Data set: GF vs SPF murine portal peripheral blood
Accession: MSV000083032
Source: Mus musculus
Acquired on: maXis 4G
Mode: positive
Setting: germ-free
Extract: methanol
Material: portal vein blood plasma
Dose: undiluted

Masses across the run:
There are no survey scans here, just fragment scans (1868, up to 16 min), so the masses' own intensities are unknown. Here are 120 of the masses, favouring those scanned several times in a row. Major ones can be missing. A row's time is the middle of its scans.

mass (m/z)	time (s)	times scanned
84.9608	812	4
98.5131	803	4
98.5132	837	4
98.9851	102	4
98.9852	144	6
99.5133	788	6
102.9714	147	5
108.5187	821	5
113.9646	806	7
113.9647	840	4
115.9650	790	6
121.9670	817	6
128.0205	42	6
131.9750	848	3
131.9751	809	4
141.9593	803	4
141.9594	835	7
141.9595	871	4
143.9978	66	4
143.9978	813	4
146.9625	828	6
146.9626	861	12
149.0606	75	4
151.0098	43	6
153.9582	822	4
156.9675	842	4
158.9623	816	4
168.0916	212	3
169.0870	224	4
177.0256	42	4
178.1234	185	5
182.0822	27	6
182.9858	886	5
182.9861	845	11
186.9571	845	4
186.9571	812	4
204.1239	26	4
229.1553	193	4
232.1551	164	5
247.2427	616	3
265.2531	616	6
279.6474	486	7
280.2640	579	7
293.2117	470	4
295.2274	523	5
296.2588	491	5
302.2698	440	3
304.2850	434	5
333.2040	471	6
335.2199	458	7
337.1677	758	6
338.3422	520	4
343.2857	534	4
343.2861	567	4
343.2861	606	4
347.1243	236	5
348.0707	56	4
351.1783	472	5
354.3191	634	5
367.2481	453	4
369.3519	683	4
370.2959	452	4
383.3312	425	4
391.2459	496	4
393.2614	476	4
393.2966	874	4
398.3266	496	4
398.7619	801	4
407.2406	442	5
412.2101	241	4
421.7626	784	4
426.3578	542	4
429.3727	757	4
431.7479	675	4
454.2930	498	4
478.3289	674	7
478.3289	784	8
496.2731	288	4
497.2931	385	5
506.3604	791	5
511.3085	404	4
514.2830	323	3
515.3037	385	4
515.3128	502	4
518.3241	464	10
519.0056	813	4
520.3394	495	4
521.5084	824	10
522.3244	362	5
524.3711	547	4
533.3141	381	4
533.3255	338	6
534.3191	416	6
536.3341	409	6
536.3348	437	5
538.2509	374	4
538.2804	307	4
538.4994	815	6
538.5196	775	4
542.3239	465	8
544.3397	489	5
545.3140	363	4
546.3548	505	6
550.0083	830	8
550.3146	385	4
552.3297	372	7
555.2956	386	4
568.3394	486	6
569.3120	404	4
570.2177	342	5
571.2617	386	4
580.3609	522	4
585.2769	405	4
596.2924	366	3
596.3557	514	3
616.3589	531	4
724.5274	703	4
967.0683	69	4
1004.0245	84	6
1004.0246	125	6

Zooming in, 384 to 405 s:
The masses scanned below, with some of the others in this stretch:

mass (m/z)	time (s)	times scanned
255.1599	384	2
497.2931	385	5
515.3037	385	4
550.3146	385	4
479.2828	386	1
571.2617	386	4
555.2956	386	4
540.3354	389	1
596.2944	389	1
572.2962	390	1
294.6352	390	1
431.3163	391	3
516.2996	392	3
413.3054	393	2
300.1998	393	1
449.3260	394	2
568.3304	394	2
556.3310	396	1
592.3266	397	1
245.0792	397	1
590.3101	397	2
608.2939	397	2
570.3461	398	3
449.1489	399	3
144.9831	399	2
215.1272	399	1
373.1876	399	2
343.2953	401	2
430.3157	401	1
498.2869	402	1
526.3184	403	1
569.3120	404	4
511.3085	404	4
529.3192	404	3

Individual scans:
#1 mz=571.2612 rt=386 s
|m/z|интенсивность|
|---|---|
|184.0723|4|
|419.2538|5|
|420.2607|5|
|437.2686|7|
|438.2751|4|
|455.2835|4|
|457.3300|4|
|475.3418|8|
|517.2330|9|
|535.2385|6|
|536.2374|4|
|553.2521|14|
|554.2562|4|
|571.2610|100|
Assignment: Losses from the precursor: H2O to 553.2521, 3 H2O to 517.2330.

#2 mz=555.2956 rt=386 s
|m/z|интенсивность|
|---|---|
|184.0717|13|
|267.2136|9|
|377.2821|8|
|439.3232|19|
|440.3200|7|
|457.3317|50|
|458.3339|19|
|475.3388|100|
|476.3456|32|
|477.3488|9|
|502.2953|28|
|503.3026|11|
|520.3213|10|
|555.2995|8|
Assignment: Composition C27H48NaO8S+; not identified further. This scan alone may not settle the call.

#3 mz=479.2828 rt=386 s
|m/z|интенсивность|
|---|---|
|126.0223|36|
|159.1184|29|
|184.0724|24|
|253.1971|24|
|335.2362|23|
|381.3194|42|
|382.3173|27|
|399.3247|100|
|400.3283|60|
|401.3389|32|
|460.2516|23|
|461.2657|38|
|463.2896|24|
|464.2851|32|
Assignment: Best ion formula, uncertain: C27H43O5S+. May be an in-source fragment.

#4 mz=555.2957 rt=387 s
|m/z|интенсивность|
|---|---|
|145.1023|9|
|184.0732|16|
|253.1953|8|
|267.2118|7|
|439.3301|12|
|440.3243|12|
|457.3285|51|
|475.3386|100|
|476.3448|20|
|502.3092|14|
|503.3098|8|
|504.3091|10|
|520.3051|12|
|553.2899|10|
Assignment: Ion C27H48NaO8S+, likely [M+Na]+ of C27H48O8S; structure open.

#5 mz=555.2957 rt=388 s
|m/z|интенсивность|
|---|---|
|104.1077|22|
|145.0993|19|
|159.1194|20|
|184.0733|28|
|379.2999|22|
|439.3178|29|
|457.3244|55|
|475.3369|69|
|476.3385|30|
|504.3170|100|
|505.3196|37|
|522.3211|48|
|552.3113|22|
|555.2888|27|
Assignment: Best ion formula, uncertain: C27H48NaO8S+.

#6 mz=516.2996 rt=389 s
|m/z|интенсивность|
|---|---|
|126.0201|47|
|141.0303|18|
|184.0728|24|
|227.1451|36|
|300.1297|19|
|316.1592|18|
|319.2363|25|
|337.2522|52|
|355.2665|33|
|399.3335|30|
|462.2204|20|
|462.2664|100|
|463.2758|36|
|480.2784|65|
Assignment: Tentatively Taurocholic acid, CC(CCC(=O)NCCS(=O)(=O)O)C1CCC2C3C(O)CC4CC(O)CCC4(C)C3CC(O)C12C or a related isomer (C26H45NO7S, [M+H]+).

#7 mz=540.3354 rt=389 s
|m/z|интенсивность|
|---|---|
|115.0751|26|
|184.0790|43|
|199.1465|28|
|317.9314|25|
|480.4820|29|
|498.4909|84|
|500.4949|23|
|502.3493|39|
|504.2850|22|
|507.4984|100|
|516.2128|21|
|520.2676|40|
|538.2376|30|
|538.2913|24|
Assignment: Unknown.

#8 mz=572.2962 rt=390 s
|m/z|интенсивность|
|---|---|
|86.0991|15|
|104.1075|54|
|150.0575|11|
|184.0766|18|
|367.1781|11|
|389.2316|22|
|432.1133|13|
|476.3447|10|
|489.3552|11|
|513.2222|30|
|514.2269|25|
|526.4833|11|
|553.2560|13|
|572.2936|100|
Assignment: Small ions: 104.1075 C5H14NO+.

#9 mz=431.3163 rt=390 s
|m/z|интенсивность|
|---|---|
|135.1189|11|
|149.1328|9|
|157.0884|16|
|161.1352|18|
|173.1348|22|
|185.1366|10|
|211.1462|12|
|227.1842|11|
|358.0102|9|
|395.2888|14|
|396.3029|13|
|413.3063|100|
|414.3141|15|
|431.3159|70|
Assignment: Small ions: 149.1328 C11H17+. Tentative formulas, best first: C27H43O4+, score 0.46.

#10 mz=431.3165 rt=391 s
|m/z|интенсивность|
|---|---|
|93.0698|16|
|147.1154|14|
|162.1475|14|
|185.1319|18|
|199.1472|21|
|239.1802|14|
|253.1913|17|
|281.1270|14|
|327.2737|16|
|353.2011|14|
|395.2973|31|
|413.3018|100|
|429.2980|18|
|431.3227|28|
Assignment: Losses from the precursor: 2 H2O to 395.2973. Small ions: 93.0698 C7H9+.

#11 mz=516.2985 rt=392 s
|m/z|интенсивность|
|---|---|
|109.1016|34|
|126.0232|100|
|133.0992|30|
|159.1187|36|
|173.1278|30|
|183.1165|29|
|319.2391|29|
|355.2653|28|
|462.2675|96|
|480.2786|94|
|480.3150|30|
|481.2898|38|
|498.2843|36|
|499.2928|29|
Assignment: Ion C26H46NO7S+, likely [M+H]+ of C26H45NO7S; structure open.

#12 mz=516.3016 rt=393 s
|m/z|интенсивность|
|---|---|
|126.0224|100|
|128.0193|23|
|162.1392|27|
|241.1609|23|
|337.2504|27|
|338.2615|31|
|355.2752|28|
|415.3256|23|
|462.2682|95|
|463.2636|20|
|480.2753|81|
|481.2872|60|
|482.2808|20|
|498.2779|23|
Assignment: Best ion formula, uncertain: C22H46NO12+. The call may need more than this one scan.

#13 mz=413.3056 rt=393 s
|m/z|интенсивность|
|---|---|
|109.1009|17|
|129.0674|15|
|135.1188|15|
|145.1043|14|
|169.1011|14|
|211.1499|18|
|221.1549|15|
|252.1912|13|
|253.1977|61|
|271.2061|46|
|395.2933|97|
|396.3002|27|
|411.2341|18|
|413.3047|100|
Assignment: Unassigned.

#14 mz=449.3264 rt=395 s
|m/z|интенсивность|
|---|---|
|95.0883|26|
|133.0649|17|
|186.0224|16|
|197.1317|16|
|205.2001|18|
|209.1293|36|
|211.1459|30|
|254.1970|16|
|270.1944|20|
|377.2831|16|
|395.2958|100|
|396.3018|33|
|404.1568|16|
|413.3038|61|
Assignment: Losses from the precursor: 3 H2O to 395.2958. Small ions: 133.0649 C9H9O+.

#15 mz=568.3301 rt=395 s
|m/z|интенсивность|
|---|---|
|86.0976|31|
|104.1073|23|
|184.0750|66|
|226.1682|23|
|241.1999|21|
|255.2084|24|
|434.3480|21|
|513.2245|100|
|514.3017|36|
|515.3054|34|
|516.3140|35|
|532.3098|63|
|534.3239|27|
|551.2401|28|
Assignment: Losses from the precursor: 3 H2O to 514.3017. Small ions: 104.1073 C5H14NO+.

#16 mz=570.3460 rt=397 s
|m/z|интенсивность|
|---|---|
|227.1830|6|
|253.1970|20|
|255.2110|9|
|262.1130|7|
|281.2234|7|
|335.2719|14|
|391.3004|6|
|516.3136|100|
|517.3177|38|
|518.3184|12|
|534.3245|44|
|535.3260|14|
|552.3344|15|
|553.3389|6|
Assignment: Best ion formula, uncertain: C30H52NO7S+.

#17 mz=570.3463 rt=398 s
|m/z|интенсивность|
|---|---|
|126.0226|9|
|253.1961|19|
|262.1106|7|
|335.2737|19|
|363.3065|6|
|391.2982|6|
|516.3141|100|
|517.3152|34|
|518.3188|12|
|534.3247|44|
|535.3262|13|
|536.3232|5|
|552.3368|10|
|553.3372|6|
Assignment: Ion C30H52NO7S+, likely [M+H]+ of C30H51NO7S; structure open. Class: Steroids and steroid derivatives.
Annotated peaks:
- 126.0226 C2H8NO3S+
- 253.1961 C19H25+
- 363.3065 C27H39+
- 516.3141 C27H48O7S+•
- 552.3368 C30H50NO6S+ loss of H2O

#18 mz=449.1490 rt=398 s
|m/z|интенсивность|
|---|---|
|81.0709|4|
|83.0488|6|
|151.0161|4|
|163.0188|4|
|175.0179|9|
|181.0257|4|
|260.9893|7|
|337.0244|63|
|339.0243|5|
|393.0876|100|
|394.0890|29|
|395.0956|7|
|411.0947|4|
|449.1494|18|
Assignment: [M+H]+ of C19H30O8P2; best candidate, uncertain: CC(C)(C)c1ccc(OP2(=O)OCC3(COP(=O)(O)OC3)CO2)c(C(C)(C)C)c1.
Annotated peaks:
- 83.0488 C5H7O+
- 337.0244 C11H15O8P2+ loss of C8H16
- 393.0876 C15H23O8P2+ loss of C4H8
- 449.1494 precursor
Chance of each structure for C19H30O8P2 [M+H]+:
- CC(C)(C)c1ccc(OP2(=O)OCC3(COP(=O)(O)OC3)CO2)c(C(C)(C)C)c1 (51%)
- other (49%)

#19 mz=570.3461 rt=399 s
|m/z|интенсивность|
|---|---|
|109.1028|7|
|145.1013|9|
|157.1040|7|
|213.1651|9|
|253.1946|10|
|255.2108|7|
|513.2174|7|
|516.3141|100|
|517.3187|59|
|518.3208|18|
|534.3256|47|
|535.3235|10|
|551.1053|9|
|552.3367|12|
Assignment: Ion C30H52NO7S+, likely [M+H]+ of C30H51NO7S; structure open.
Annotated peaks:
- 145.1013 C11H13+
- 213.1651 C16H21+
- 516.3141 C27H48O7S+•
- 534.3256 C30H48NO5S+ loss of 2 H2O
- 552.3367 C30H50NO6S+ loss of H2O

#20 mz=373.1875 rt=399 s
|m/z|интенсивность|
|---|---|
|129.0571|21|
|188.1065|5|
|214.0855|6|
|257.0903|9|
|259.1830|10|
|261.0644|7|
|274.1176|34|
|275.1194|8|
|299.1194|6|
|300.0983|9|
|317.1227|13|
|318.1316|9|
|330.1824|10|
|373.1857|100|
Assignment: Reads as calcium adduct ion (CaC15H31N3O5+).

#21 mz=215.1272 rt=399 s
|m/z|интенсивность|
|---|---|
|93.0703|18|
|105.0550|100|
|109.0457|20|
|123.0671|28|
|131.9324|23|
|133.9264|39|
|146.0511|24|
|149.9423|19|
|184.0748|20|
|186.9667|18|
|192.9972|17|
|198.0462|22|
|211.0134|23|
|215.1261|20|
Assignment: Small ions: 123.0671 C5H7N4+, 105.0550 C4H9O3+, 93.0703 C7H9+.

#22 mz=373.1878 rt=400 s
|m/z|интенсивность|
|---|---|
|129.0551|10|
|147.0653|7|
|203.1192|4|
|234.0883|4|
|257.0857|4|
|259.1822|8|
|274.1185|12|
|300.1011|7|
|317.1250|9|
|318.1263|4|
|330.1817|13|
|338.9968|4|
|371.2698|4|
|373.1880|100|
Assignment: Reads as calcium adduct ion (CaC15H31N3O5+). This scan alone may not settle the call.

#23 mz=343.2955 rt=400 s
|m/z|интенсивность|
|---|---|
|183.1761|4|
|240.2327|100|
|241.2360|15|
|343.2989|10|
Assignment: Composition C19H39N2O3+; not identified further. Class: Carboxylic acids and derivatives.
Annotated peaks:
- 183.1761 C12H23O+ loss of C7H16N2O2
- 240.2327 C15H30NO+ loss of C4H9NO2
- 343.2989 precursor

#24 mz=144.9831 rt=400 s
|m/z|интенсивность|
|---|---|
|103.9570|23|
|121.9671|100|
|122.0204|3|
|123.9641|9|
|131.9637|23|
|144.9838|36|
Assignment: Reads as chromium adduct ion (CrC2H7NO3+). This scan alone may not settle the call.

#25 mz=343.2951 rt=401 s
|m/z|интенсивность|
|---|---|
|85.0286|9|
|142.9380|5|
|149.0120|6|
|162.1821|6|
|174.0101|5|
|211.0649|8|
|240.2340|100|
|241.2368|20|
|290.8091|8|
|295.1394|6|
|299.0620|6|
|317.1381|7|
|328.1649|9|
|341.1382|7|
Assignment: Best ion formula, uncertain: C19H39N2O3+.
Annotated peaks:
- 85.0286 C4H5O2+
- 240.2340 C15H30NO+ loss of C4H9NO2

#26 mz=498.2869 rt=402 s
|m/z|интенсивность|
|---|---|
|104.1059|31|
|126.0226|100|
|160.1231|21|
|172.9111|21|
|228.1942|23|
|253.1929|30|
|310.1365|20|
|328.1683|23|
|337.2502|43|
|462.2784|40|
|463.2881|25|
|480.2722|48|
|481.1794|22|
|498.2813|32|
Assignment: Unknown.

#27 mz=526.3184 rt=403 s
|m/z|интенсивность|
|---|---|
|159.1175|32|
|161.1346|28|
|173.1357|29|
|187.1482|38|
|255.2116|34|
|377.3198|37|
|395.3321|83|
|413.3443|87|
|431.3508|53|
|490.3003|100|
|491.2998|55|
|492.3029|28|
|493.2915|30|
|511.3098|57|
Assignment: Losses from the precursor: 2 H2O to 490.3003. Small ions: 159.1175 C12H15+.

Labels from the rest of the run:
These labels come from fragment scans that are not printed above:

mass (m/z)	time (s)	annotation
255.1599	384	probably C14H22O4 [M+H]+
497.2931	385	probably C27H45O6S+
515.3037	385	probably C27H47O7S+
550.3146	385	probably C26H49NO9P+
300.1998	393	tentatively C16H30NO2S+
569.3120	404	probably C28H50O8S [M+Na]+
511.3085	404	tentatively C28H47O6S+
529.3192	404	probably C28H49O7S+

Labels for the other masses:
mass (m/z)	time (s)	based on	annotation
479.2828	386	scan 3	tentatively C27H43O5S+
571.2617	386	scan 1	no label
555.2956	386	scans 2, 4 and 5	probably C27H48O8S [M+Na]+
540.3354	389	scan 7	no label
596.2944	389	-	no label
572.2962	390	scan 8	no label
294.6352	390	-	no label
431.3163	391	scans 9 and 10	no label
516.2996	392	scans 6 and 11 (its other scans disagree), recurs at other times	tentatively Taurocholic acid or an isomer, C26H45NO7S [M+H]+ (perhaps background, or a peak's tail)
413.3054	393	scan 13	no label
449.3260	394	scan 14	no label
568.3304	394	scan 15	no label
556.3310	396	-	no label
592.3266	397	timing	probably [M+Na]+ of the molecule that gives 570.3461 (C30H51NO7S)
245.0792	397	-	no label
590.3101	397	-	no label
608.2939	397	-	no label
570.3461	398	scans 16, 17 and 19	probably C30H51NO7S [M+H]+
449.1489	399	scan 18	tentatively CC(C)(C)c1ccc(OP2(=O)OCC3(COP(=O)(O)OC3)CO2)c(C(C)(C)C)c1, C19H30O8P2 [M+H]+, usually a lab contaminant
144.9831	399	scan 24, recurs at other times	probably a chromium adduct ion (perhaps background, or a peak's tail)
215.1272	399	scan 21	no label
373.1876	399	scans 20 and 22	probably a calcium adduct ion
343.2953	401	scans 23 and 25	C19H39N2O3+
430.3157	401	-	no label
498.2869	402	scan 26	no label
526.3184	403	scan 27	no label

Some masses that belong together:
- At 398 s, 2 masses probably come from one molecule, C30H51NO7S: 570.3461 [M+H]+ and 592.3266 [M+Na]+.